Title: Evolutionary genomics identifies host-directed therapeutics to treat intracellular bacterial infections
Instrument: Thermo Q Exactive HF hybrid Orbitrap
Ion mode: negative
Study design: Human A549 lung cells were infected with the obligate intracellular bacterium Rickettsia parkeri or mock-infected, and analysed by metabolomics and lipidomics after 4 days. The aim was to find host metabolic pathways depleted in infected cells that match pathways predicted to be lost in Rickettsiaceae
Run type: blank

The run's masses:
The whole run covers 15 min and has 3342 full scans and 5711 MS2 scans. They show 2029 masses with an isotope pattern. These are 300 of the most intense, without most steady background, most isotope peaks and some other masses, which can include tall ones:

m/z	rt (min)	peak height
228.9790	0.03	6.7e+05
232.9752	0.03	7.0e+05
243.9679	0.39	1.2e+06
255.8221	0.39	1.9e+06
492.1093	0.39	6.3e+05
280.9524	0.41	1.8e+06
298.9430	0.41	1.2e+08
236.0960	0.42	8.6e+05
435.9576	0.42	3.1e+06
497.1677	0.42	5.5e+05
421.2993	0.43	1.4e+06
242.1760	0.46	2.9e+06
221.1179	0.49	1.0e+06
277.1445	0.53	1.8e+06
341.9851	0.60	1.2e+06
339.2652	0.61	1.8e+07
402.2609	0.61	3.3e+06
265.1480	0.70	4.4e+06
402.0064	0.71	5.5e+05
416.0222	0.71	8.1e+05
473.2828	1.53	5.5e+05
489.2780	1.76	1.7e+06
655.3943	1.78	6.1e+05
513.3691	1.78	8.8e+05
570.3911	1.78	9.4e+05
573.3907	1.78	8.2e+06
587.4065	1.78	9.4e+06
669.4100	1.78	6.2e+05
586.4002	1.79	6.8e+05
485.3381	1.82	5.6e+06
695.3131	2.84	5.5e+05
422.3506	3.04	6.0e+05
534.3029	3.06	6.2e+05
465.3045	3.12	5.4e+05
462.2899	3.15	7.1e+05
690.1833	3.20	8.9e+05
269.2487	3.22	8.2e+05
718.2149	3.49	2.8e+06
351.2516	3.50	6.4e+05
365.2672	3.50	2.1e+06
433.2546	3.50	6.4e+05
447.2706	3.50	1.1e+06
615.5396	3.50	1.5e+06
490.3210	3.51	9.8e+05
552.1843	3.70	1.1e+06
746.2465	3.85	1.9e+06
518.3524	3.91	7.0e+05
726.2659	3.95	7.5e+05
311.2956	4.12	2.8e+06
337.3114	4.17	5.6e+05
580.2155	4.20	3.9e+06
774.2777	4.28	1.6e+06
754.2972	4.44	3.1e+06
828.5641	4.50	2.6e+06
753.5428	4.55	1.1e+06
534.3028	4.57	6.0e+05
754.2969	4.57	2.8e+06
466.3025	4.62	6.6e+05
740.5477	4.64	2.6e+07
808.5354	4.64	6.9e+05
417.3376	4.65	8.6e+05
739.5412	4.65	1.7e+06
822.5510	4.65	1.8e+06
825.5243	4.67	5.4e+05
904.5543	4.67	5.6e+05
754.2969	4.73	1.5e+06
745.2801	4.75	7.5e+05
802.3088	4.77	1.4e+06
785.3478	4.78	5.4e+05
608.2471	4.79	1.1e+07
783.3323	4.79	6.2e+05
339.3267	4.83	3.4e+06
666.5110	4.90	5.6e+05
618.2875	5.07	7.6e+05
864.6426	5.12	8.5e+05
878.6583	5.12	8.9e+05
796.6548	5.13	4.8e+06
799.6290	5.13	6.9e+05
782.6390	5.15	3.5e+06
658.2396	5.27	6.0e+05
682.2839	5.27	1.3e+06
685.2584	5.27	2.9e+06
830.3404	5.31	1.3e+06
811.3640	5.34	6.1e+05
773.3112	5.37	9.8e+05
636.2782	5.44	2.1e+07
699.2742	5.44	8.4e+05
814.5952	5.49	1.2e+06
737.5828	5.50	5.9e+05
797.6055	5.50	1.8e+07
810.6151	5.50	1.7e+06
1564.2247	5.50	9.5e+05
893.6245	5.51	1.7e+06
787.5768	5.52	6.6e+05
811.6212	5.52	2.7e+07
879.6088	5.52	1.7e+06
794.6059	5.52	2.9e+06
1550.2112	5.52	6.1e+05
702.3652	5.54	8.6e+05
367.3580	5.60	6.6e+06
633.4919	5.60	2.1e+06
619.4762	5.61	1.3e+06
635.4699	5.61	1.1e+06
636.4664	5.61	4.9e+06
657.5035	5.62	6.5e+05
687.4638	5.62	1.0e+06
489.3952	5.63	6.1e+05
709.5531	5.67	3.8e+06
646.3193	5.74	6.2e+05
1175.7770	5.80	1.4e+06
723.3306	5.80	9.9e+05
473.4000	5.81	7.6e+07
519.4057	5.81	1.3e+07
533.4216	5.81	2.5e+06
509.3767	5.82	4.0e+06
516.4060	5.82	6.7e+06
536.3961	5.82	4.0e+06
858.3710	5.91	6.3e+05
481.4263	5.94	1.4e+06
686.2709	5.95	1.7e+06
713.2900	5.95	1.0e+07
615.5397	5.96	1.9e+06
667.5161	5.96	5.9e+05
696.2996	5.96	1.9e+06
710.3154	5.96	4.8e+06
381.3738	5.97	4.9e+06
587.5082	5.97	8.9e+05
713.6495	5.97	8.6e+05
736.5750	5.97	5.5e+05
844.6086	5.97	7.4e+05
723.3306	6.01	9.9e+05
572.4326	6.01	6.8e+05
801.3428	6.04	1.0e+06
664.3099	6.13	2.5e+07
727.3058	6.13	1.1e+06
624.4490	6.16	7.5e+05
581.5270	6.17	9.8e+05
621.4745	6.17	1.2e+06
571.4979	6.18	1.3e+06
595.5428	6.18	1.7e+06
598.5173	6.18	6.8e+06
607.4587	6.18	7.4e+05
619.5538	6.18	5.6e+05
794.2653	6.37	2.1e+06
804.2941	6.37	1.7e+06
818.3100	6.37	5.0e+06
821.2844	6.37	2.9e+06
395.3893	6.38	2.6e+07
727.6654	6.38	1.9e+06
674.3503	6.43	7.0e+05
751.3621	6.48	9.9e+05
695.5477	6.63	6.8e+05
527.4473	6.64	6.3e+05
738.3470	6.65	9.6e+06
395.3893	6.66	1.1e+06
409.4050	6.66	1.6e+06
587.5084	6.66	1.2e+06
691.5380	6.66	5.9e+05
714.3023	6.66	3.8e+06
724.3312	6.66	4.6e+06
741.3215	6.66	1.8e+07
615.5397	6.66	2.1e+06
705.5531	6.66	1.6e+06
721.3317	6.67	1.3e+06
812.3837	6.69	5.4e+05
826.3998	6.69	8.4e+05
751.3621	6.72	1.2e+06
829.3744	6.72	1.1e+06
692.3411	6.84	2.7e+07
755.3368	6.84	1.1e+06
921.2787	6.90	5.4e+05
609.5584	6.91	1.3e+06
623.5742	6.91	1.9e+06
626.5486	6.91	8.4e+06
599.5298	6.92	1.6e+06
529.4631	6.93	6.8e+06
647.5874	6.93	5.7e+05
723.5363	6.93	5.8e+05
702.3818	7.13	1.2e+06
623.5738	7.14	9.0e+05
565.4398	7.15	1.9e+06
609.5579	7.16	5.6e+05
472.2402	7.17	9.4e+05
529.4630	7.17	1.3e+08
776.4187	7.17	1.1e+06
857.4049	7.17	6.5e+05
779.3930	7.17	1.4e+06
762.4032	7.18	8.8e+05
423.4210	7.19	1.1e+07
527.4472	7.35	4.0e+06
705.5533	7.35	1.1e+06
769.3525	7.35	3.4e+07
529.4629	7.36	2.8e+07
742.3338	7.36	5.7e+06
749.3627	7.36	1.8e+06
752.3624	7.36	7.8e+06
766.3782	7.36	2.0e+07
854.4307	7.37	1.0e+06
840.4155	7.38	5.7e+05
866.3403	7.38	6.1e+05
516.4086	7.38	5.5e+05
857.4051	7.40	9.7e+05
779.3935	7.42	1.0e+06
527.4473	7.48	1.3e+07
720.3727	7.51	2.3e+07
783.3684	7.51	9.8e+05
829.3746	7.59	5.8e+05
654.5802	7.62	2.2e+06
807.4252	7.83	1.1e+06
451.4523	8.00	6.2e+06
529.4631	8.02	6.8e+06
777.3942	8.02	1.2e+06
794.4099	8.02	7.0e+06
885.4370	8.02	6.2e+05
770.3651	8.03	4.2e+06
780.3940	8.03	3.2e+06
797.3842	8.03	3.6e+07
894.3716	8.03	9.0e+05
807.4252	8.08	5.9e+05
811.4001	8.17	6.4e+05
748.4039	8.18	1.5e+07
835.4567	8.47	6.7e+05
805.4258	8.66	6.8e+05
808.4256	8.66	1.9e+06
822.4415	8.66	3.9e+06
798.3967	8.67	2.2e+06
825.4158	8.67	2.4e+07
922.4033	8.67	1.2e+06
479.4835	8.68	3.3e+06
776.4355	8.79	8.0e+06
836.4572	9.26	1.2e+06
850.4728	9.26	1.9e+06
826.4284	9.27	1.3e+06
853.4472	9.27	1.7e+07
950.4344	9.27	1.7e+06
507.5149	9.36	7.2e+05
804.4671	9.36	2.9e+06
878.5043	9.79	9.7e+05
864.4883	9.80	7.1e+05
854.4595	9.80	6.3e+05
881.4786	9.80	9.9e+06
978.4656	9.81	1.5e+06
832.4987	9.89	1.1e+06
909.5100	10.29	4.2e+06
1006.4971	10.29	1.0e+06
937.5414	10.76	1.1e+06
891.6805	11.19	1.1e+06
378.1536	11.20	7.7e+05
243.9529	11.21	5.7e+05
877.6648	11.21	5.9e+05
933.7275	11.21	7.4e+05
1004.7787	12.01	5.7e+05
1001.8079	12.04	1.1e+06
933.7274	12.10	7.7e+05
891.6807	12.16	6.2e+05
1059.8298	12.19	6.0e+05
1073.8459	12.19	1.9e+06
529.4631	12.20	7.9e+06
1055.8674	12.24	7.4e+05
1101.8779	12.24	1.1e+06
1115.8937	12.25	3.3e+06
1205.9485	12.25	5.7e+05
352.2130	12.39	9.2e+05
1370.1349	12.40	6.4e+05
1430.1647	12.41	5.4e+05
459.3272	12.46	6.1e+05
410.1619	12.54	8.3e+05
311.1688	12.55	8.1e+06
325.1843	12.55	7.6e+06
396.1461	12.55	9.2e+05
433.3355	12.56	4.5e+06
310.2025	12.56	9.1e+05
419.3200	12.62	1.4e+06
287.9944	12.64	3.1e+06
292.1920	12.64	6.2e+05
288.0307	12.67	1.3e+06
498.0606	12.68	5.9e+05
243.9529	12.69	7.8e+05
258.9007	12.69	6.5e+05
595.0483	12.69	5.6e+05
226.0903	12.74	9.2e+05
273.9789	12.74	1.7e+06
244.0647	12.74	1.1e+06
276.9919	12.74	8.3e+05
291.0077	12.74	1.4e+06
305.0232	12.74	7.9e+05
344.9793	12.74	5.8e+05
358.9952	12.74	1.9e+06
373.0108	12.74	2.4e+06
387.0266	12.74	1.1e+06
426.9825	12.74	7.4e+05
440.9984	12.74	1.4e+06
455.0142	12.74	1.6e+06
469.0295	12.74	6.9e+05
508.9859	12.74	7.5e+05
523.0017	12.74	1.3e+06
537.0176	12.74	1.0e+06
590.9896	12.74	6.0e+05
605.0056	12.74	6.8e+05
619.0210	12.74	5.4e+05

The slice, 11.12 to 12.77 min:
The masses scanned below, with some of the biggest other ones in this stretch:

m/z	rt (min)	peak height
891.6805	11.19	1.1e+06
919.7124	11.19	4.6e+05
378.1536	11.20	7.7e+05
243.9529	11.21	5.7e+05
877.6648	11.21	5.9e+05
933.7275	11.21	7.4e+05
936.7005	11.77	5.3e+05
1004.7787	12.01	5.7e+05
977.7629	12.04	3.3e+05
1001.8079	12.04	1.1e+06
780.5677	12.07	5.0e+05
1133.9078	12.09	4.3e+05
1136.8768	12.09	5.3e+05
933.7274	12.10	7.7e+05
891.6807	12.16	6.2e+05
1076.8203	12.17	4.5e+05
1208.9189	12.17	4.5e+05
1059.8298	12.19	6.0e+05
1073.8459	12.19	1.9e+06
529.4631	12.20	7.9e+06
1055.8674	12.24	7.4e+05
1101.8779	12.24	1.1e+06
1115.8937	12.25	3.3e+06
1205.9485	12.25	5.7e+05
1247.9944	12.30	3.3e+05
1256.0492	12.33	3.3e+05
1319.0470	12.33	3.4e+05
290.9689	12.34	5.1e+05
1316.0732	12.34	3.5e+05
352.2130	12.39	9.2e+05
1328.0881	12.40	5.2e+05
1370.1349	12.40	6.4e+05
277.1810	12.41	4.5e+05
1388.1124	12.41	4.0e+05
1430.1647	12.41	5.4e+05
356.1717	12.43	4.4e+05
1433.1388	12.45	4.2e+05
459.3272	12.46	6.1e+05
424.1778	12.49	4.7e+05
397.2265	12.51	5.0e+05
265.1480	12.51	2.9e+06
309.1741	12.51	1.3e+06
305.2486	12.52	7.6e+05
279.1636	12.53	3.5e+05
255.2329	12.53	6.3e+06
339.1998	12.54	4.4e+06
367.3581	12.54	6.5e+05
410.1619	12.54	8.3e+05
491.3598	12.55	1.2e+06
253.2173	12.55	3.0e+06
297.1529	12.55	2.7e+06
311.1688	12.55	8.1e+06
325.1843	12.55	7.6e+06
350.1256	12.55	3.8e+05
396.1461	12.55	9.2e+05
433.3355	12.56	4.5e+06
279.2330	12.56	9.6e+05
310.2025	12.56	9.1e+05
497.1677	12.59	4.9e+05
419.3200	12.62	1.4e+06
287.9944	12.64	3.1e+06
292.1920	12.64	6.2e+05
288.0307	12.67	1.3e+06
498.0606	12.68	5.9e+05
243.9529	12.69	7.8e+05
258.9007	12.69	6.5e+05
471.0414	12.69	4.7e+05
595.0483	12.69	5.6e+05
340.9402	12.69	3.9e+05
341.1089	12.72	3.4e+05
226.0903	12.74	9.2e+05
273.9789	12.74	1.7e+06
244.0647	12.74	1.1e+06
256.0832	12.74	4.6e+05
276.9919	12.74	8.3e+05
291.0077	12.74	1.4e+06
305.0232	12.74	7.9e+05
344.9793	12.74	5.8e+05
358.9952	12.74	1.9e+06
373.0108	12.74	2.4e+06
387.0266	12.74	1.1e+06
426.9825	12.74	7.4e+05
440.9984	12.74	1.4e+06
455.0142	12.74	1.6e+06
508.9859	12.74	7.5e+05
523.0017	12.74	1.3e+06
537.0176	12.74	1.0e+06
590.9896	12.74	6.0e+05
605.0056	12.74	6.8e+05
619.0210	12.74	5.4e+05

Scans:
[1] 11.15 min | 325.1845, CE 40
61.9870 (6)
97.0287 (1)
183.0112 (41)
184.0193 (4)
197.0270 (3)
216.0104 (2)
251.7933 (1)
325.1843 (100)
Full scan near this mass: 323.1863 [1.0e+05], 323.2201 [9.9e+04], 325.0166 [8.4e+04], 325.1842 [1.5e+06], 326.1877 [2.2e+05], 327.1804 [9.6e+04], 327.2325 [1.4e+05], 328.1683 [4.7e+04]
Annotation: Ion formula C18H29O3S-; adduct and structure open. (p = 0.92) Class: Benzene and substituted derivatives. This scan alone may not settle the call.

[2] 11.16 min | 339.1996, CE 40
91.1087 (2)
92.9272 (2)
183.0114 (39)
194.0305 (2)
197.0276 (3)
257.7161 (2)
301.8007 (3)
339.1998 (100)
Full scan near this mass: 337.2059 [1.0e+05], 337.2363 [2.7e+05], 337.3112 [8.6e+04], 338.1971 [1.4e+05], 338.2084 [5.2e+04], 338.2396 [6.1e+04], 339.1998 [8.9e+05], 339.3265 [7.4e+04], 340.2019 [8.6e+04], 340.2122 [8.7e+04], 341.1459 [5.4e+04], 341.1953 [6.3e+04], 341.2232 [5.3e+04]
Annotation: Fragment formulas: 197.0276 C9H9O3S-, 183.0114 C8H7O3S-. Best ion formula, uncertain: C19H31O3S-. (p = 0.56).
Candidates for C19H32O3S [M-H]-, with the chance of each:
4-tridecan-3-ylbenzenesulfonic acid, CCCCCCCCCCC(CC)c1ccc(S(=O)(=O)O)cc1 (0.13)
something else (0.87)

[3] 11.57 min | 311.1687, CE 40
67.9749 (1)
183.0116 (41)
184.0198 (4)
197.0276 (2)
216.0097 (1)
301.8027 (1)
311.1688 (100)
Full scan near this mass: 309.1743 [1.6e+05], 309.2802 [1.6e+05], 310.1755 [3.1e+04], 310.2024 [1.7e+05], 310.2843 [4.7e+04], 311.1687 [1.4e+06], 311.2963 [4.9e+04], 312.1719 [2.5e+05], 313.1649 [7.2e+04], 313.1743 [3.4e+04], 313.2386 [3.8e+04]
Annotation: Fragments: 197.0276 C9H9O3S-, 183.0116 C8H7O3S-. Ion C17H27O3S-, likely [M-H]- of C17H28O3S; structure open. (p = 0.98). Class: Benzene and substituted derivatives.
Candidates for C17H28O3S [M-H]-, with the chance of each:
4-undecan-3-ylbenzenesulfonic acid, CCCCCCCCC(CC)c1ccc(S(=O)(=O)O)cc1 (0.13)
4-undecan-6-ylbenzenesulfonic acid, CCCCCC(CCCCC)c1ccc(S(=O)(=O)O)cc1 (0.11)
C11-LAS, CCCCCCC(CCCC)c1ccc(S(=O)(=O)O)cc1 (0.07)
4-undecan-2-ylbenzenesulfonic acid, CCCCCCCCCC(C)c1ccc(S(=O)(=O)O)cc1 (0.07)
something else (0.62)

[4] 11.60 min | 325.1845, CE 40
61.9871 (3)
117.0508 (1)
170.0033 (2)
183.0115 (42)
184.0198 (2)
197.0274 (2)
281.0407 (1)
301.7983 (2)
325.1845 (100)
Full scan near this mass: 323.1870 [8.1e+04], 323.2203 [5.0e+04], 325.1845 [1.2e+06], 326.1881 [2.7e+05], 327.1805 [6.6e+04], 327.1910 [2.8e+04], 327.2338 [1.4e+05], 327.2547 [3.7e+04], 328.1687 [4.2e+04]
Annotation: Assigned product ions: 197.0274 C9H9O3S-, 183.0115 C8H7O3S-. Ion C18H29O3S-, likely [M-H]- of C18H30O3S; structure open. (p = 0.99). Class: Benzene and substituted derivatives.
Candidates for C18H30O3S [M-H]-, with the chance of each:
4-dodecan-3-ylbenzenesulfonic acid, CCCCCCCCCC(CC)c1ccc(S(=O)(=O)O)cc1 (0.17)
4-dodecan-6-ylbenzenesulfonic acid, CCCCCCC(CCCCC)c1ccc(S(=O)(=O)O)cc1 (0.12)
4-dodecan-2-ylbenzenesulfonic acid, CCCCCCCCCCC(C)c1ccc(S(=O)(=O)O)cc1 (0.06)
Dodecylbenzenesulfonic acid, CCCCCCCCCCCCc1ccc(S(=O)(=O)O)cc1 (0.05)
something else (0.60)

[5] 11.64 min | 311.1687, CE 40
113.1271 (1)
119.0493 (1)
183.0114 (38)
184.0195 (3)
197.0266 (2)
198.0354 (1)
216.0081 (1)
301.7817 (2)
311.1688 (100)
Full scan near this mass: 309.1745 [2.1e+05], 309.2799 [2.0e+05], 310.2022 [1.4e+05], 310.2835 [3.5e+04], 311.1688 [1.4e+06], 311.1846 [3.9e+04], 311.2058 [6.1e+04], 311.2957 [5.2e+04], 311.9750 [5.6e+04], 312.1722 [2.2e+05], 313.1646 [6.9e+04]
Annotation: Ion C17H27O3S-, likely [M-H]- of C17H28O3S; structure open. (p = 0.99). Class: Benzene and substituted derivatives.
Candidates for C17H28O3S [M-H]-, with the chance of each:
4-undecan-3-ylbenzenesulfonic acid, CCCCCCCCC(CC)c1ccc(S(=O)(=O)O)cc1 (0.13)
4-undecan-6-ylbenzenesulfonic acid, CCCCCC(CCCCC)c1ccc(S(=O)(=O)O)cc1 (0.11)
C11-LAS, CCCCCCC(CCCC)c1ccc(S(=O)(=O)O)cc1 (0.07)
4-undecan-2-ylbenzenesulfonic acid, CCCCCCCCCC(C)c1ccc(S(=O)(=O)O)cc1 (0.07)
something else (0.62)

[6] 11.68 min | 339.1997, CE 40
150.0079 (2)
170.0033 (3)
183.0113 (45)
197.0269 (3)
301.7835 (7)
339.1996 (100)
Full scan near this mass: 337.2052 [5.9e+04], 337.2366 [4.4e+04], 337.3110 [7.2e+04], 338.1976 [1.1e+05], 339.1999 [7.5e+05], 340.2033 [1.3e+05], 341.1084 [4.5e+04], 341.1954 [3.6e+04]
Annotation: Fragment formulas: 197.0269 C9H9O3S-, 183.0113 C8H7O3S-. Ion C19H31O3S-, likely [M-H]- of C19H32O3S; structure open. (p = 0.90).
Candidates for C19H32O3S [M-H]-, with the chance of each:
4-tridecylbenzenesulfonic acid, CCCCCCCCCCCCCc1ccc(S(=O)(=O)O)cc1 (0.35)
something else (0.65)

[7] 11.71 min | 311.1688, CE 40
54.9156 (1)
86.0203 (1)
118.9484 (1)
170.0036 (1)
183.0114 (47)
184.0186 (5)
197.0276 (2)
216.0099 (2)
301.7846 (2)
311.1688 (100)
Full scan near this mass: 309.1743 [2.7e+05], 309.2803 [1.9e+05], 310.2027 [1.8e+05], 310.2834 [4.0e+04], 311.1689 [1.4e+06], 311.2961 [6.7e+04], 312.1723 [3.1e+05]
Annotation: Assigned product ions: 197.0276 C9H9O3S-, 183.0114 C8H7O3S-. Ion C17H27O3S-, likely [M-H]- of C17H28O3S; structure open. (p = 0.98). Class: Benzene and substituted derivatives.
Candidates for C17H28O3S [M-H]-, with the chance of each:
4-undecan-3-ylbenzenesulfonic acid, CCCCCCCCC(CC)c1ccc(S(=O)(=O)O)cc1 (0.13)
4-undecan-6-ylbenzenesulfonic acid, CCCCCC(CCCCC)c1ccc(S(=O)(=O)O)cc1 (0.11)
C11-LAS, CCCCCCC(CCCC)c1ccc(S(=O)(=O)O)cc1 (0.07)
4-undecan-2-ylbenzenesulfonic acid, CCCCCCCCCC(C)c1ccc(S(=O)(=O)O)cc1 (0.07)
something else (0.62)

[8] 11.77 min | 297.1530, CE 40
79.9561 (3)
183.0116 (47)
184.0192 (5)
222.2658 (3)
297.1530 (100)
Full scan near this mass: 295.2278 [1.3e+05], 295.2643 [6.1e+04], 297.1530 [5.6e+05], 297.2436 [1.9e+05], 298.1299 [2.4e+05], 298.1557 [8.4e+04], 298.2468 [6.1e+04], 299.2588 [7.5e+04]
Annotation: Ion C16H25O3S-, likely [M-H]- of C16H26O3S; structure open. (p = 0.99). Class: Benzene and substituted derivatives.
Candidates for C16H26O3S [M-H]-, with the chance of each:
4-decan-3-ylbenzenesulfonic acid, CCCCCCCC(CC)c1ccc(S(=O)(=O)O)cc1 (0.19)
4-decan-2-ylbenzenesulfonic acid, CCCCCCCCC(C)c1ccc(S(=O)(=O)O)cc1 (0.07)
4-decylbenzenesulfonic acid, CCCCCCCCCCc1ccc(S(=O)(=O)O)cc1 (0.05)
4-decan-5-ylbenzenesulfonic acid, CCCCCC(CCCC)c1ccc(S(=O)(=O)O)cc1 (0.04)
C10-LAS, CCCCCCC(CCC)c1ccc(S(=O)(=O)O)cc1 (0.04)
something else (0.61)

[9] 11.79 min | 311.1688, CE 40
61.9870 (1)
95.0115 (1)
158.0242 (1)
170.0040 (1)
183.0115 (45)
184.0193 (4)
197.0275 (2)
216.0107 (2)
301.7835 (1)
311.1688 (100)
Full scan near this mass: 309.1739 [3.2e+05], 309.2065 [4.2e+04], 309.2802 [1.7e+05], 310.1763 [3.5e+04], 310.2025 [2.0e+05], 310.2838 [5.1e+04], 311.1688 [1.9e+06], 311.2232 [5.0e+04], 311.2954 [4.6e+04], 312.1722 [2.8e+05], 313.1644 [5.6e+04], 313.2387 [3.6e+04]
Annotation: Ion C17H27O3S-, likely [M-H]- of C17H28O3S; structure open. (p = 0.99). Class: Benzene and substituted derivatives.
Candidates for C17H28O3S [M-H]-, with the chance of each:
4-undecan-3-ylbenzenesulfonic acid, CCCCCCCCC(CC)c1ccc(S(=O)(=O)O)cc1 (0.13)
4-undecan-6-ylbenzenesulfonic acid, CCCCCC(CCCCC)c1ccc(S(=O)(=O)O)cc1 (0.11)
C11-LAS, CCCCCCC(CCCC)c1ccc(S(=O)(=O)O)cc1 (0.07)
4-undecan-2-ylbenzenesulfonic acid, CCCCCCCCCC(C)c1ccc(S(=O)(=O)O)cc1 (0.07)
something else (0.62)

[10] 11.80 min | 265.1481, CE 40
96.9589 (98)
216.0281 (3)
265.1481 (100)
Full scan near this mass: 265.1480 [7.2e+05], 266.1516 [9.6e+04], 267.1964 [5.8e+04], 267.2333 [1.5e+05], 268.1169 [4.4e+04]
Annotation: Ion formula C12H25O4S-; adduct and structure open. This scan alone may not settle the call.

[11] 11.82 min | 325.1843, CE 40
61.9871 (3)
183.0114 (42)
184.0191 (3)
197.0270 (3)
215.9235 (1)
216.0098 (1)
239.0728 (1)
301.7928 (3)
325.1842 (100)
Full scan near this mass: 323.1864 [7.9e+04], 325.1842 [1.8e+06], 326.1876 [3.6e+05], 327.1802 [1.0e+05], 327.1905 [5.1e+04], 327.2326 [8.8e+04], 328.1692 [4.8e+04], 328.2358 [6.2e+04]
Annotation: Fragments: 197.0270 C9H9O3S-, 183.0114 C8H7O3S-. Ion C18H29O3S-, likely [M-H]- of C18H30O3S; structure open. (p = 0.98). Class: Benzene and substituted derivatives.
Candidates for C18H30O3S [M-H]-, with the chance of each:
4-dodecan-3-ylbenzenesulfonic acid, CCCCCCCCCC(CC)c1ccc(S(=O)(=O)O)cc1 (0.17)
4-dodecan-6-ylbenzenesulfonic acid, CCCCCCC(CCCCC)c1ccc(S(=O)(=O)O)cc1 (0.12)
4-dodecan-2-ylbenzenesulfonic acid, CCCCCCCCCCC(C)c1ccc(S(=O)(=O)O)cc1 (0.06)
Dodecylbenzenesulfonic acid, CCCCCCCCCCCCc1ccc(S(=O)(=O)O)cc1 (0.05)
something else (0.60)

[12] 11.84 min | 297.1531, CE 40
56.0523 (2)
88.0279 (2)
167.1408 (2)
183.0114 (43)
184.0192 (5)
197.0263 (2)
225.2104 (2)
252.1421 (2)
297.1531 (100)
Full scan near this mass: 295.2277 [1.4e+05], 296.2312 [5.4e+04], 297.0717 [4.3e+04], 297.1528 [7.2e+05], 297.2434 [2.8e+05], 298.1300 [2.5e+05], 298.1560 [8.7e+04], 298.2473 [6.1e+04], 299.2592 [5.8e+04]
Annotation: Tentatively C10-LAS, CCCCCCC(CCC)c1ccc(S(=O)(=O)O)cc1 or a related isomer (C16H26O3S, [M-H]-). This scan alone may not settle the call. (p = 0.67)

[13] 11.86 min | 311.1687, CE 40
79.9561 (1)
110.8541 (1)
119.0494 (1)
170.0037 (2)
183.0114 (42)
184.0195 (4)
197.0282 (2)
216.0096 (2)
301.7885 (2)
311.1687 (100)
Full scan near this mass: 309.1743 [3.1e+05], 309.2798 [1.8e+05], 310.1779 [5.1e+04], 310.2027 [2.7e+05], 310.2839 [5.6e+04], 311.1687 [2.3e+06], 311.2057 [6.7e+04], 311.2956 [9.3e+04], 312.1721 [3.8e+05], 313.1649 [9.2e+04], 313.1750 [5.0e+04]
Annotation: Ion C17H27O3S-, likely [M-H]- of C17H28O3S; structure open. (p = 0.99). Class: Benzene and substituted derivatives.
Candidates for C17H28O3S [M-H]-, with the chance of each:
4-undecan-3-ylbenzenesulfonic acid, CCCCCCCCC(CC)c1ccc(S(=O)(=O)O)cc1 (0.13)
4-undecan-6-ylbenzenesulfonic acid, CCCCCC(CCCCC)c1ccc(S(=O)(=O)O)cc1 (0.11)
C11-LAS, CCCCCCC(CCCC)c1ccc(S(=O)(=O)O)cc1 (0.07)
4-undecan-2-ylbenzenesulfonic acid, CCCCCCCCCC(C)c1ccc(S(=O)(=O)O)cc1 (0.07)
something else (0.62)

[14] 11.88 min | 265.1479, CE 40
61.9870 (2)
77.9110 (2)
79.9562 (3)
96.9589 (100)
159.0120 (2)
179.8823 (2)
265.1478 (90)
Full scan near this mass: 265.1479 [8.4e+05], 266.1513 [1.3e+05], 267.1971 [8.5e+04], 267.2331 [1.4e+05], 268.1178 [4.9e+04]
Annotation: Ion formula C12H25O4S-; adduct and structure open. This scan alone may not settle the call.

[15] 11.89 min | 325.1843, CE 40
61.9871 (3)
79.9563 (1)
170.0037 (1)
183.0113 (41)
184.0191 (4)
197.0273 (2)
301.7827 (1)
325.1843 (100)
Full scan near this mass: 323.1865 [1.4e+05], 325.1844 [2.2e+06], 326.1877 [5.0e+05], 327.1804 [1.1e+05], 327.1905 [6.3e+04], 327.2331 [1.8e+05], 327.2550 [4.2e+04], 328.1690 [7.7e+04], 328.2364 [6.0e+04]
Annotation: Tentatively 4-dodecan-6-ylbenzenesulfonic acid, CCCCCCC(CCCCC)c1ccc(S(=O)(=O)O)cc1 or a related isomer (C18H30O3S, [M-H]-). (p = 0.52) Class: Benzene and substituted derivatives.

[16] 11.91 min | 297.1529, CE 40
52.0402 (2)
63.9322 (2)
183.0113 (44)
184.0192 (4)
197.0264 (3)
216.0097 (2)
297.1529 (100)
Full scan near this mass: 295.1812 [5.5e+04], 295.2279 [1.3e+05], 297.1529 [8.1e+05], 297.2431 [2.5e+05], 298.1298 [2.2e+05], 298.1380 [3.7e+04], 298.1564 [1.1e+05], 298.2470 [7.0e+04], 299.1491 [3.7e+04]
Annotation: Ion C16H25O3S-, likely [M-H]- of C16H26O3S; structure open. (p = 0.99).
Candidates for C16H26O3S [M-H]-, with the chance of each:
4-decan-3-ylbenzenesulfonic acid, CCCCCCCC(CC)c1ccc(S(=O)(=O)O)cc1 (0.19)
4-decan-2-ylbenzenesulfonic acid, CCCCCCCCC(C)c1ccc(S(=O)(=O)O)cc1 (0.07)
4-decylbenzenesulfonic acid, CCCCCCCCCCc1ccc(S(=O)(=O)O)cc1 (0.05)
4-decan-5-ylbenzenesulfonic acid, CCCCCC(CCCC)c1ccc(S(=O)(=O)O)cc1 (0.04)
C10-LAS, CCCCCCC(CCC)c1ccc(S(=O)(=O)O)cc1 (0.04)
something else (0.61)

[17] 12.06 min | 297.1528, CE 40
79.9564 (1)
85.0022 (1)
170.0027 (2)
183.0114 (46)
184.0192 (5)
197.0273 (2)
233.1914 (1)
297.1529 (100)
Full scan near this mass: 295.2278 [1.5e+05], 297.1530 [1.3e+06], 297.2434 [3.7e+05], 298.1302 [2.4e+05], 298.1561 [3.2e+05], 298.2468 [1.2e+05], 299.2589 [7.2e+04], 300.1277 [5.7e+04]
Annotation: Fragment formulas: 197.0273 C9H9O3S-, 183.0114 C8H7O3S-. Ion C16H25O3S-, likely [M-H]- of C16H26O3S; structure open. (p = 1.00). Class: Benzene and substituted derivatives.
Candidates for C16H26O3S [M-H]-, with the chance of each:
4-decan-3-ylbenzenesulfonic acid, CCCCCCCC(CC)c1ccc(S(=O)(=O)O)cc1 (0.19)
4-decan-2-ylbenzenesulfonic acid, CCCCCCCCC(C)c1ccc(S(=O)(=O)O)cc1 (0.07)
4-decylbenzenesulfonic acid, CCCCCCCCCCc1ccc(S(=O)(=O)O)cc1 (0.05)
4-decan-5-ylbenzenesulfonic acid, CCCCCC(CCCC)c1ccc(S(=O)(=O)O)cc1 (0.04)
C10-LAS, CCCCCCC(CCC)c1ccc(S(=O)(=O)O)cc1 (0.04)
something else (0.61)

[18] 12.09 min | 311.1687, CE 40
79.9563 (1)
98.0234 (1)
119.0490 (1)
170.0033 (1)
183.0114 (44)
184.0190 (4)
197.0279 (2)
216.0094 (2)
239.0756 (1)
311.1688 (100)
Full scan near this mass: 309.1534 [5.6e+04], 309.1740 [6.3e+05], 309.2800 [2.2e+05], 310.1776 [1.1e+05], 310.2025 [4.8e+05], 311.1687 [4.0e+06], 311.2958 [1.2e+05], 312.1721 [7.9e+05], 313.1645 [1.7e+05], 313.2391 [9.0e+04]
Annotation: Ion C17H27O3S-, likely [M-H]- of C17H28O3S; structure open. (p = 0.99).
Candidates for C17H28O3S [M-H]-, with the chance of each:
4-undecan-3-ylbenzenesulfonic acid, CCCCCCCCC(CC)c1ccc(S(=O)(=O)O)cc1 (0.13)
4-undecan-6-ylbenzenesulfonic acid, CCCCCC(CCCCC)c1ccc(S(=O)(=O)O)cc1 (0.11)
C11-LAS, CCCCCCC(CCCC)c1ccc(S(=O)(=O)O)cc1 (0.07)
4-undecan-2-ylbenzenesulfonic acid, CCCCCCCCCC(C)c1ccc(S(=O)(=O)O)cc1 (0.07)
something else (0.62)

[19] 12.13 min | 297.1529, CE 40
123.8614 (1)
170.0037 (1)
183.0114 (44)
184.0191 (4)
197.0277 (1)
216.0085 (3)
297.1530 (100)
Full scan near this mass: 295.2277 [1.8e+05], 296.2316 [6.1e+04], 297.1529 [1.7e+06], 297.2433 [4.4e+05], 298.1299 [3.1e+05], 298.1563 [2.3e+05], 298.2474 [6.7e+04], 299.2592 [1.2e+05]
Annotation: Ion C16H25O3S-, likely [M-H]- of C16H26O3S; structure open. (p = 1.00). Class: Benzene and substituted derivatives.
Candidates for C16H26O3S [M-H]-, with the chance of each:
4-decan-3-ylbenzenesulfonic acid, CCCCCCCC(CC)c1ccc(S(=O)(=O)O)cc1 (0.19)
4-decan-2-ylbenzenesulfonic acid, CCCCCCCCC(C)c1ccc(S(=O)(=O)O)cc1 (0.07)
4-decylbenzenesulfonic acid, CCCCCCCCCCc1ccc(S(=O)(=O)O)cc1 (0.05)
4-decan-5-ylbenzenesulfonic acid, CCCCCC(CCCC)c1ccc(S(=O)(=O)O)cc1 (0.04)
C10-LAS, CCCCCCC(CCC)c1ccc(S(=O)(=O)O)cc1 (0.04)
something else (0.61)

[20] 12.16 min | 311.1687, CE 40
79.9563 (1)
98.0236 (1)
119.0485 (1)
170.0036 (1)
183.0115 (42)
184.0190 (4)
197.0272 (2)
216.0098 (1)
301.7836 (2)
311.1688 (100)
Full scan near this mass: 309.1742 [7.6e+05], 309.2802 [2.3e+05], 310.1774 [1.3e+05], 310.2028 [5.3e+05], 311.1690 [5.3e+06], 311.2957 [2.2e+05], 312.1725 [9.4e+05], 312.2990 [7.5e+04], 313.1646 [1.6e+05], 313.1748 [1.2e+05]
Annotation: Peaks explained: 197.0272 C9H9O3S-, 183.0115 C8H7O3S-. Ion C17H27O3S-, likely [M-H]- of C17H28O3S; structure open. (p = 0.99). Class: Benzene and substituted derivatives.
Candidates for C17H28O3S [M-H]-, with the chance of each:
4-undecan-3-ylbenzenesulfonic acid, CCCCCCCCC(CC)c1ccc(S(=O)(=O)O)cc1 (0.13)
4-undecan-6-ylbenzenesulfonic acid, CCCCCC(CCCCC)c1ccc(S(=O)(=O)O)cc1 (0.11)
C11-LAS, CCCCCCC(CCCC)c1ccc(S(=O)(=O)O)cc1 (0.07)
4-undecan-2-ylbenzenesulfonic acid, CCCCCCCCCC(C)c1ccc(S(=O)(=O)O)cc1 (0.07)
something else (0.62)

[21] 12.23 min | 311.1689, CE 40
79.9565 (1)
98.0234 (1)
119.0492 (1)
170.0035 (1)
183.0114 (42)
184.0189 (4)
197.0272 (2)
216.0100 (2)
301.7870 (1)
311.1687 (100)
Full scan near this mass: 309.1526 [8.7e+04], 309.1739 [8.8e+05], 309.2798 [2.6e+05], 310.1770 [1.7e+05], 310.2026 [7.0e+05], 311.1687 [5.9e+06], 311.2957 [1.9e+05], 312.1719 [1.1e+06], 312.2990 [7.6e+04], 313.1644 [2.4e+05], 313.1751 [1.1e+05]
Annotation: Ion C17H27O3S-, likely [M-H]- of C17H28O3S; structure open. (p = 0.99). Class: Benzene and substituted derivatives.
Candidates for C17H28O3S [M-H]-, with the chance of each:
4-undecan-3-ylbenzenesulfonic acid, CCCCCCCCC(CC)c1ccc(S(=O)(=O)O)cc1 (0.13)
4-undecan-6-ylbenzenesulfonic acid, CCCCCC(CCCCC)c1ccc(S(=O)(=O)O)cc1 (0.11)
C11-LAS, CCCCCCC(CCCC)c1ccc(S(=O)(=O)O)cc1 (0.07)
4-undecan-2-ylbenzenesulfonic acid, CCCCCCCCCC(C)c1ccc(S(=O)(=O)O)cc1 (0.07)
something else (0.62)

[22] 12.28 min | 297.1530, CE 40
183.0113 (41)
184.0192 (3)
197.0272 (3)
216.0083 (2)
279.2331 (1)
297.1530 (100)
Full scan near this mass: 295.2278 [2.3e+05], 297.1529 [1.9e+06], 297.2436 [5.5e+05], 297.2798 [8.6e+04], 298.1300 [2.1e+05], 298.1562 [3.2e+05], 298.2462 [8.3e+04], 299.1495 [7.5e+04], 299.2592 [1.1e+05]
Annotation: Assigned product ions: 197.0272 C9H9O3S-, 183.0113 C8H7O3S-. Ion C16H25O3S-, likely [M-H]- of C16H26O3S; structure open. (p = 0.99). Class: Benzene and substituted derivatives.
Candidates for C16H26O3S [M-H]-, with the chance of each:
4-decan-3-ylbenzenesulfonic acid, CCCCCCCC(CC)c1ccc(S(=O)(=O)O)cc1 (0.19)
4-decan-2-ylbenzenesulfonic acid, CCCCCCCCC(C)c1ccc(S(=O)(=O)O)cc1 (0.07)
4-decylbenzenesulfonic acid, CCCCCCCCCCc1ccc(S(=O)(=O)O)cc1 (0.05)
4-decan-5-ylbenzenesulfonic acid, CCCCCC(CCCC)c1ccc(S(=O)(=O)O)cc1 (0.04)
C10-LAS, CCCCCCC(CCC)c1ccc(S(=O)(=O)O)cc1 (0.04)
something else (0.61)

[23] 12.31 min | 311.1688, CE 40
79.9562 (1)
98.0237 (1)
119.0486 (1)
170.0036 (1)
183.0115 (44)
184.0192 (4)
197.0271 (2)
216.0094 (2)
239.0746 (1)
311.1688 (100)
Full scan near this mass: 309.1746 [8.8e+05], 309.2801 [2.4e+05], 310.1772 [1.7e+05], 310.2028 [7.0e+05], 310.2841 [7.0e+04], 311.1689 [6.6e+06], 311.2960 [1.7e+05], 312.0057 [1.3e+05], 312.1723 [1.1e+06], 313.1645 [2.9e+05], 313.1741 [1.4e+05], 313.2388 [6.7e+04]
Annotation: Assigned product ions: 197.0271 C9H9O3S-, 183.0115 C8H7O3S-. Ion C17H27O3S-, likely [M-H]- of C17H28O3S; structure open. (p = 0.99). Class: Benzene and substituted derivatives.
Candidates for C17H28O3S [M-H]-, with the chance of each:
4-undecan-3-ylbenzenesulfonic acid, CCCCCCCCC(CC)c1ccc(S(=O)(=O)O)cc1 (0.13)
4-undecan-6-ylbenzenesulfonic acid, CCCCCC(CCCCC)c1ccc(S(=O)(=O)O)cc1 (0.11)
C11-LAS, CCCCCCC(CCCC)c1ccc(S(=O)(=O)O)cc1 (0.07)
4-undecan-2-ylbenzenesulfonic acid, CCCCCCCCCC(C)c1ccc(S(=O)(=O)O)cc1 (0.07)
something else (0.62)

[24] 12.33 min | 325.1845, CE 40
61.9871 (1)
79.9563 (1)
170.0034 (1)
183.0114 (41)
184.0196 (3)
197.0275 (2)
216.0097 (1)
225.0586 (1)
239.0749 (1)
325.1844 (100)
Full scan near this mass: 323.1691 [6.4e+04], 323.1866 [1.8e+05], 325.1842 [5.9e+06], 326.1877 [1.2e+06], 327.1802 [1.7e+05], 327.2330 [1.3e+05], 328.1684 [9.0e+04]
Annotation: Assigned ions: 197.0275 C9H9O3S-, 183.0114 C8H7O3S-. Tentatively 4-dodecan-6-ylbenzenesulfonic acid, CCCCCCC(CCCCC)c1ccc(S(=O)(=O)O)cc1 or a related isomer (C18H30O3S, [M-H]-). (p = 0.52) Class: Benzene and substituted derivatives.

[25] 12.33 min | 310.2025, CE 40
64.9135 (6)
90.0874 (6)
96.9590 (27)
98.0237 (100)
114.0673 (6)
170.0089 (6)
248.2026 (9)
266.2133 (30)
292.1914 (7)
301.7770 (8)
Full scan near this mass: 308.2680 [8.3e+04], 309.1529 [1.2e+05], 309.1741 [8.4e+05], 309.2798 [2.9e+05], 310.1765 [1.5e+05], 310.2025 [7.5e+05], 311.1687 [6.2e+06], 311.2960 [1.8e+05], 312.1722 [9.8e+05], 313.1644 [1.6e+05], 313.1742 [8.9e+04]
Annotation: Neutral losses: CO2 to 266.2133.

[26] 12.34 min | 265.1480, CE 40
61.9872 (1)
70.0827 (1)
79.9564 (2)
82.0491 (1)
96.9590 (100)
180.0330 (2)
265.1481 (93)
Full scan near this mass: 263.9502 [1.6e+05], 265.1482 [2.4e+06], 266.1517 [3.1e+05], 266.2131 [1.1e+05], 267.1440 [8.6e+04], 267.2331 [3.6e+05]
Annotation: Ion formula C12H25O4S-; adduct and structure open. This scan alone may not settle the call.

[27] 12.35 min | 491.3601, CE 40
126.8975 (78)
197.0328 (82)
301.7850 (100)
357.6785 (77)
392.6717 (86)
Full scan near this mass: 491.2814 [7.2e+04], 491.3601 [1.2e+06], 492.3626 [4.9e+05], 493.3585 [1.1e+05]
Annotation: Best ion formula, uncertain: C26H51O8-. This scan alone may not settle the call. Some main peaks are unassigned, so the spectrum may be mixed.

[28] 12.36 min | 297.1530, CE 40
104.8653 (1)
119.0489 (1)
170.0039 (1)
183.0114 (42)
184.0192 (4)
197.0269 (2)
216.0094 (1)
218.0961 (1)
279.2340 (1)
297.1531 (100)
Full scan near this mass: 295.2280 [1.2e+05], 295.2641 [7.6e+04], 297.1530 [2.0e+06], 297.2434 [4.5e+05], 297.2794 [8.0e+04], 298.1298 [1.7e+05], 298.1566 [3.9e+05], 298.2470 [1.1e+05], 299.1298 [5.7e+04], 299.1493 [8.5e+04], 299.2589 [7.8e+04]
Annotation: Fragment formulas: 197.0269 C9H9O3S-, 183.0114 C8H7O3S-. Ion C16H25O3S-, likely [M-H]- of C16H26O3S; structure open. (p = 0.99). Class: Benzene and substituted derivatives.
Candidates for C16H26O3S [M-H]-, with the chance of each:
4-decan-3-ylbenzenesulfonic acid, CCCCCCCC(CC)c1ccc(S(=O)(=O)O)cc1 (0.19)
4-decan-2-ylbenzenesulfonic acid, CCCCCCCCC(C)c1ccc(S(=O)(=O)O)cc1 (0.07)
4-decylbenzenesulfonic acid, CCCCCCCCCCc1ccc(S(=O)(=O)O)cc1 (0.05)
4-decan-5-ylbenzenesulfonic acid, CCCCCC(CCCC)c1ccc(S(=O)(=O)O)cc1 (0.04)
C10-LAS, CCCCCCC(CCC)c1ccc(S(=O)(=O)O)cc1 (0.04)
something else (0.61)

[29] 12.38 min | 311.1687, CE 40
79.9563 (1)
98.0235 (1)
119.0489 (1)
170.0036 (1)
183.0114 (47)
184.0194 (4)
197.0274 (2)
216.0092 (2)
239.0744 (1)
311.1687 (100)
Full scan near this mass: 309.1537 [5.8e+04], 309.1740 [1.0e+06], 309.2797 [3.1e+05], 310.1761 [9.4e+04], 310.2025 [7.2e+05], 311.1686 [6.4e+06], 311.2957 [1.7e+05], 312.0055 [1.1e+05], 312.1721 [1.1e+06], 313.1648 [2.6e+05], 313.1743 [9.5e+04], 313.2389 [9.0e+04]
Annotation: Assigned ions: 197.0274 C9H9O3S-, 183.0114 C8H7O3S-. Ion C17H27O3S-, likely [M-H]- of C17H28O3S; structure open. (p = 0.99). Class: Benzene and substituted derivatives.
Candidates for C17H28O3S [M-H]-, with the chance of each:
4-undecan-3-ylbenzenesulfonic acid, CCCCCCCCC(CC)c1ccc(S(=O)(=O)O)cc1 (0.13)
4-undecan-6-ylbenzenesulfonic acid, CCCCCC(CCCCC)c1ccc(S(=O)(=O)O)cc1 (0.11)
C11-LAS, CCCCCCC(CCCC)c1ccc(S(=O)(=O)O)cc1 (0.07)
4-undecan-2-ylbenzenesulfonic acid, CCCCCCCCCC(C)c1ccc(S(=O)(=O)O)cc1 (0.07)
something else (0.62)

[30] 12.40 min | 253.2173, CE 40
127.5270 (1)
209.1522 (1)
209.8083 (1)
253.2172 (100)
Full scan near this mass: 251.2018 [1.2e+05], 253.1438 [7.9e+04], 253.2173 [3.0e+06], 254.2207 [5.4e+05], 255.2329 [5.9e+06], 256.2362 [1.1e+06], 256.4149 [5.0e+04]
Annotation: Ion formula C16H29O2-; adduct and structure open. This scan alone may not settle the call.

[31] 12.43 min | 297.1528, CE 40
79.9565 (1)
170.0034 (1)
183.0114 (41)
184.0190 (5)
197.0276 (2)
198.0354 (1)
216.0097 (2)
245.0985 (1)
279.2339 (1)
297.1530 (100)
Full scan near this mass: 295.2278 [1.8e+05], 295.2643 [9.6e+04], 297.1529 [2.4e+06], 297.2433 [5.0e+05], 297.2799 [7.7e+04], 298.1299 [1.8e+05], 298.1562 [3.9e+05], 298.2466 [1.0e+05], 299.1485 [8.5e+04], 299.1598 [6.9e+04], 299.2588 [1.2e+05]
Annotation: Fragments: 197.0276 C9H9O3S-, 183.0114 C8H7O3S-. Ion C16H25O3S-, likely [M-H]- of C16H26O3S; structure open. (p = 1.00). Class: Benzene and substituted derivatives.
Candidates for C16H26O3S [M-H]-, with the chance of each:
4-decan-3-ylbenzenesulfonic acid, CCCCCCCC(CC)c1ccc(S(=O)(=O)O)cc1 (0.19)
4-decan-2-ylbenzenesulfonic acid, CCCCCCCCC(C)c1ccc(S(=O)(=O)O)cc1 (0.07)
4-decylbenzenesulfonic acid, CCCCCCCCCCc1ccc(S(=O)(=O)O)cc1 (0.05)
4-decan-5-ylbenzenesulfonic acid, CCCCCC(CCCC)c1ccc(S(=O)(=O)O)cc1 (0.04)
C10-LAS, CCCCCCC(CCC)c1ccc(S(=O)(=O)O)cc1 (0.04)
something else (0.61)

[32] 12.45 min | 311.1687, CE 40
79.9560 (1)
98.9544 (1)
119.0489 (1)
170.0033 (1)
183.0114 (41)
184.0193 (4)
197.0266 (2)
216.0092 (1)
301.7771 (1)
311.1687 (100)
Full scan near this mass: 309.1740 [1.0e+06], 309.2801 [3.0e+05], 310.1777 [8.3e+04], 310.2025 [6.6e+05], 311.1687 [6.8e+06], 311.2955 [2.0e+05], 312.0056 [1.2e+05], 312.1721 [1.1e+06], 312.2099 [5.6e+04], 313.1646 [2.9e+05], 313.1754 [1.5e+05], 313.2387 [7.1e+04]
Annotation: Ion C17H27O3S-, likely [M-H]- of C17H28O3S; structure open. (p = 0.99). Class: Benzene and substituted derivatives.
Candidates for C17H28O3S [M-H]-, with the chance of each:
4-undecan-3-ylbenzenesulfonic acid, CCCCCCCCC(CC)c1ccc(S(=O)(=O)O)cc1 (0.13)
4-undecan-6-ylbenzenesulfonic acid, CCCCCC(CCCCC)c1ccc(S(=O)(=O)O)cc1 (0.11)
C11-LAS, CCCCCCC(CCCC)c1ccc(S(=O)(=O)O)cc1 (0.07)
4-undecan-2-ylbenzenesulfonic acid, CCCCCCCCCC(C)c1ccc(S(=O)(=O)O)cc1 (0.07)
something else (0.62)

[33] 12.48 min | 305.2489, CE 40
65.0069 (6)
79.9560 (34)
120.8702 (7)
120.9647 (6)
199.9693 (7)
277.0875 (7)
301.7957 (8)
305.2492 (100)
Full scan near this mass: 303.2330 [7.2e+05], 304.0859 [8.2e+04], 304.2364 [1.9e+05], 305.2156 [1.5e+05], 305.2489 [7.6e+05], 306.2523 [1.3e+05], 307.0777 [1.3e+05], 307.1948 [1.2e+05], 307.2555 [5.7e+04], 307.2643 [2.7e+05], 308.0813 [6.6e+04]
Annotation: Best ion formula, uncertain: C20H33O2-.

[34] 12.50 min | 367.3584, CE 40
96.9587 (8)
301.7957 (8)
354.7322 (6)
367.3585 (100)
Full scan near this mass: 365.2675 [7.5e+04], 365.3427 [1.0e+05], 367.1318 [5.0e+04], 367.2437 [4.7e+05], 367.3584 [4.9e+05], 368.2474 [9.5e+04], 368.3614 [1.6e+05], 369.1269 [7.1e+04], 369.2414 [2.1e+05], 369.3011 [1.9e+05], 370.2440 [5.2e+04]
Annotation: Best ion formula, uncertain: C24H47O2-. The spectrum may be mixed.

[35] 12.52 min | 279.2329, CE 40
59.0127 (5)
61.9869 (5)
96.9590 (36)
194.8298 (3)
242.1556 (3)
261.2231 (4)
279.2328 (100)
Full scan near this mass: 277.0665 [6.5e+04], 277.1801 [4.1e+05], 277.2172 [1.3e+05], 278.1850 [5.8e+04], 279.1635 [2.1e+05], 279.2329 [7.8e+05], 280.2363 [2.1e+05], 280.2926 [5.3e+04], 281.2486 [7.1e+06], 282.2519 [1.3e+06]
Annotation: Neutral losses: H2O to 261.2231. Ion formula C18H31O2-; adduct and structure open.

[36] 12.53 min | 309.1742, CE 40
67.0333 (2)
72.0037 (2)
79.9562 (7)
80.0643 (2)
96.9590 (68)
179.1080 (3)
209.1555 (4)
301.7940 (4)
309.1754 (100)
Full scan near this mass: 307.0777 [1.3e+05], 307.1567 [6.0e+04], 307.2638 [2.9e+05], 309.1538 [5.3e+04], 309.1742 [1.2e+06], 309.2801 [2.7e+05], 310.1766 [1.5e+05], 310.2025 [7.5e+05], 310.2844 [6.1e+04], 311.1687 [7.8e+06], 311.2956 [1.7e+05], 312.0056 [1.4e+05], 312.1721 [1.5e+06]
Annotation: Ion formula C14H29O5S-; adduct and structure open. This scan alone may not settle the call.

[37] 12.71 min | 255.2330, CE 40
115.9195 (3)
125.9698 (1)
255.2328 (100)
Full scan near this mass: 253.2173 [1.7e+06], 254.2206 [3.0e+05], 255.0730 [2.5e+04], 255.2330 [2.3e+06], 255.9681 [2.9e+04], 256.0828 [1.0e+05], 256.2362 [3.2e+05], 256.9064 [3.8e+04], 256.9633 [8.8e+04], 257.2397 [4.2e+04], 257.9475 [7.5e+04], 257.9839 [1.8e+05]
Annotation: Best ion formula, uncertain: C16H31O2-. This scan alone may not settle the call.

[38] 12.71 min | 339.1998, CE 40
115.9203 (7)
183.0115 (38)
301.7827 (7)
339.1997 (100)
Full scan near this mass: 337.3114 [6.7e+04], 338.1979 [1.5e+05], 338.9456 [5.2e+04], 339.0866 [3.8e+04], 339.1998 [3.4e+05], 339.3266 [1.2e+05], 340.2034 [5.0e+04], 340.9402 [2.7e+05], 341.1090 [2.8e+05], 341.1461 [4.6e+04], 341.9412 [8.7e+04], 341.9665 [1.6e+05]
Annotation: Best ion formula, uncertain: C19H31O3S-. (p = 0.68)

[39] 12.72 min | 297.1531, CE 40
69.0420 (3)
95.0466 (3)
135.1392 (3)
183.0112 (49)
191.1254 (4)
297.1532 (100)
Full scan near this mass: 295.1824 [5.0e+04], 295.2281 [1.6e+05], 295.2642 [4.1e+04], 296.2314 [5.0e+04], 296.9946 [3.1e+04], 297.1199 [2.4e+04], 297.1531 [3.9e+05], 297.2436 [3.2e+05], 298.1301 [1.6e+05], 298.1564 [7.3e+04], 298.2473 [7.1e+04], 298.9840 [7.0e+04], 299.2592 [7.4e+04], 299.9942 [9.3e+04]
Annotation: Ion C16H25O3S-, likely [M-H]- of C16H26O3S; structure open. (p = 0.93). Class: Benzene and substituted derivatives. This scan alone may not settle the call.
Candidates for C16H26O3S [M-H]-, with the chance of each:
4-decan-3-ylbenzenesulfonic acid, CCCCCCCC(CC)c1ccc(S(=O)(=O)O)cc1 (0.17)
4-decan-2-ylbenzenesulfonic acid, CCCCCCCCC(C)c1ccc(S(=O)(=O)O)cc1 (0.06)
4-decylbenzenesulfonic acid, CCCCCCCCCCc1ccc(S(=O)(=O)O)cc1 (0.04)
4-decan-5-ylbenzenesulfonic acid, CCCCCC(CCCC)c1ccc(S(=O)(=O)O)cc1 (0.04)
C10-LAS, CCCCCCC(CCC)c1ccc(S(=O)(=O)O)cc1 (0.03)
something else (0.66)

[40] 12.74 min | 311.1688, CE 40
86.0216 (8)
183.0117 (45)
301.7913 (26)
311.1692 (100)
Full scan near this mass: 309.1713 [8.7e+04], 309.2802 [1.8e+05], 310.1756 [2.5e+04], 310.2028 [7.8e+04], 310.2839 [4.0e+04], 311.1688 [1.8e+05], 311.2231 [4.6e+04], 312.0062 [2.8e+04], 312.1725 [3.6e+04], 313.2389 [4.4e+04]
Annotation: Likely C11-LAS, CCCCCCC(CCCC)c1ccc(S(=O)(=O)O)cc1 or a close isomer (C17H28O3S, [M-H]-). (p = 0.72).
Candidates for C17H28O3S [M-H]-, with the chance of each:
C11-LAS, CCCCCCC(CCCC)c1ccc(S(=O)(=O)O)cc1 (0.28)
4-undecan-3-ylbenzenesulfonic acid, CCCCCCCCC(CC)c1ccc(S(=O)(=O)O)cc1 (0.14)
4-undecylbenzenesulfonic acid, CCCCCCCCCCCc1ccc(S(=O)(=O)O)cc1 (0.07)
something else (0.51)

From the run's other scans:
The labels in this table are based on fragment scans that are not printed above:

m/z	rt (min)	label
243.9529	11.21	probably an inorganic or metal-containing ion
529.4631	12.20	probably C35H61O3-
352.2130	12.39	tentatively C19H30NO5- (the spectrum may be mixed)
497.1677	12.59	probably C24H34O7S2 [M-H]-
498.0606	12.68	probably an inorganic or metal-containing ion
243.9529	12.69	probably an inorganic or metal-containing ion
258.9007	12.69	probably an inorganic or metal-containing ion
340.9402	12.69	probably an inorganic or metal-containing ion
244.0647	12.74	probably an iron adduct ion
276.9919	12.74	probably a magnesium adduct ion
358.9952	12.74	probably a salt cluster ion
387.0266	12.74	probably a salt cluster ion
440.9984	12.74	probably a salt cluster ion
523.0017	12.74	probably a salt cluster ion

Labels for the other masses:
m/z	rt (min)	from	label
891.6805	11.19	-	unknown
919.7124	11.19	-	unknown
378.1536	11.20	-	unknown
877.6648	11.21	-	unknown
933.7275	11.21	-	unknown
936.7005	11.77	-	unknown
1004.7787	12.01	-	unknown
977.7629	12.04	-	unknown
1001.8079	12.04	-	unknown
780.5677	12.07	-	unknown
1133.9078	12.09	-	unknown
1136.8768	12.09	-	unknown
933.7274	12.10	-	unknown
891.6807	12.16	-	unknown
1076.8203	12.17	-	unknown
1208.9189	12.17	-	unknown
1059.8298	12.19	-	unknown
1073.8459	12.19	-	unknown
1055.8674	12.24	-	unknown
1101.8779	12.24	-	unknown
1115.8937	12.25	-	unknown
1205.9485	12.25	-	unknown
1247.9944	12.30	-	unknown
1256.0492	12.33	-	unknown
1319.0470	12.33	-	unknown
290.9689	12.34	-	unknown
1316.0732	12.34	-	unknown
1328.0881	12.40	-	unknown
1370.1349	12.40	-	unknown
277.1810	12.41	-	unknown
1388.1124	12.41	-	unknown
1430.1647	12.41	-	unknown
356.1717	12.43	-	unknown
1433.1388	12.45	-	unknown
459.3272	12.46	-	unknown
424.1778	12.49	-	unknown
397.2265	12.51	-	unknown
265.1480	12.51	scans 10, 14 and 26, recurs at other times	probably C12H25O4S- (perhaps background, or a peak's tail)
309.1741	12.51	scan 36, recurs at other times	probably C14H29O5S- (perhaps background, or a peak's tail)
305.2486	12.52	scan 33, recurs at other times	tentatively C20H33O2- (perhaps background, or a peak's tail)
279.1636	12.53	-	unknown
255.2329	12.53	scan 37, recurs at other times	tentatively C16H31O2- (perhaps background, or a peak's tail)
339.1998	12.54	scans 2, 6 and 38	probably C19H32O3S [M-H]-
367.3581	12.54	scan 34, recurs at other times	tentatively C24H47O2- (the spectrum may be mixed) (perhaps background, or a peak's tail)
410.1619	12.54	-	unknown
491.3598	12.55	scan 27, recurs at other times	tentatively C26H51O8- (the spectrum may be mixed) (perhaps background, or a peak's tail)
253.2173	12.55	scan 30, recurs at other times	probably C16H29O2- (perhaps background, or a peak's tail)
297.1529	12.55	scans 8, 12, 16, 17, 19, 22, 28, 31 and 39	tentatively C10-LAS or an isomer, C16H26O3S [M-H]-, usually a lab contaminant
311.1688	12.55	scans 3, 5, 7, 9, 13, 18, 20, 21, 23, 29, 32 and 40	likely C11-LAS or an isomer, C17H28O3S [M-H]-, usually a lab contaminant
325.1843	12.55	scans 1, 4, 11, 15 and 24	tentatively 4-dodecan-6-ylbenzenesulfonic acid or an isomer, C18H30O3S [M-H]-, usually a lab contaminant
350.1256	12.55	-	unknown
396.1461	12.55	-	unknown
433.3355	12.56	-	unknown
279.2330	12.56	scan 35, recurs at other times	probably C18H31O2- (perhaps background, or a peak's tail)
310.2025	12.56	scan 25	unknown
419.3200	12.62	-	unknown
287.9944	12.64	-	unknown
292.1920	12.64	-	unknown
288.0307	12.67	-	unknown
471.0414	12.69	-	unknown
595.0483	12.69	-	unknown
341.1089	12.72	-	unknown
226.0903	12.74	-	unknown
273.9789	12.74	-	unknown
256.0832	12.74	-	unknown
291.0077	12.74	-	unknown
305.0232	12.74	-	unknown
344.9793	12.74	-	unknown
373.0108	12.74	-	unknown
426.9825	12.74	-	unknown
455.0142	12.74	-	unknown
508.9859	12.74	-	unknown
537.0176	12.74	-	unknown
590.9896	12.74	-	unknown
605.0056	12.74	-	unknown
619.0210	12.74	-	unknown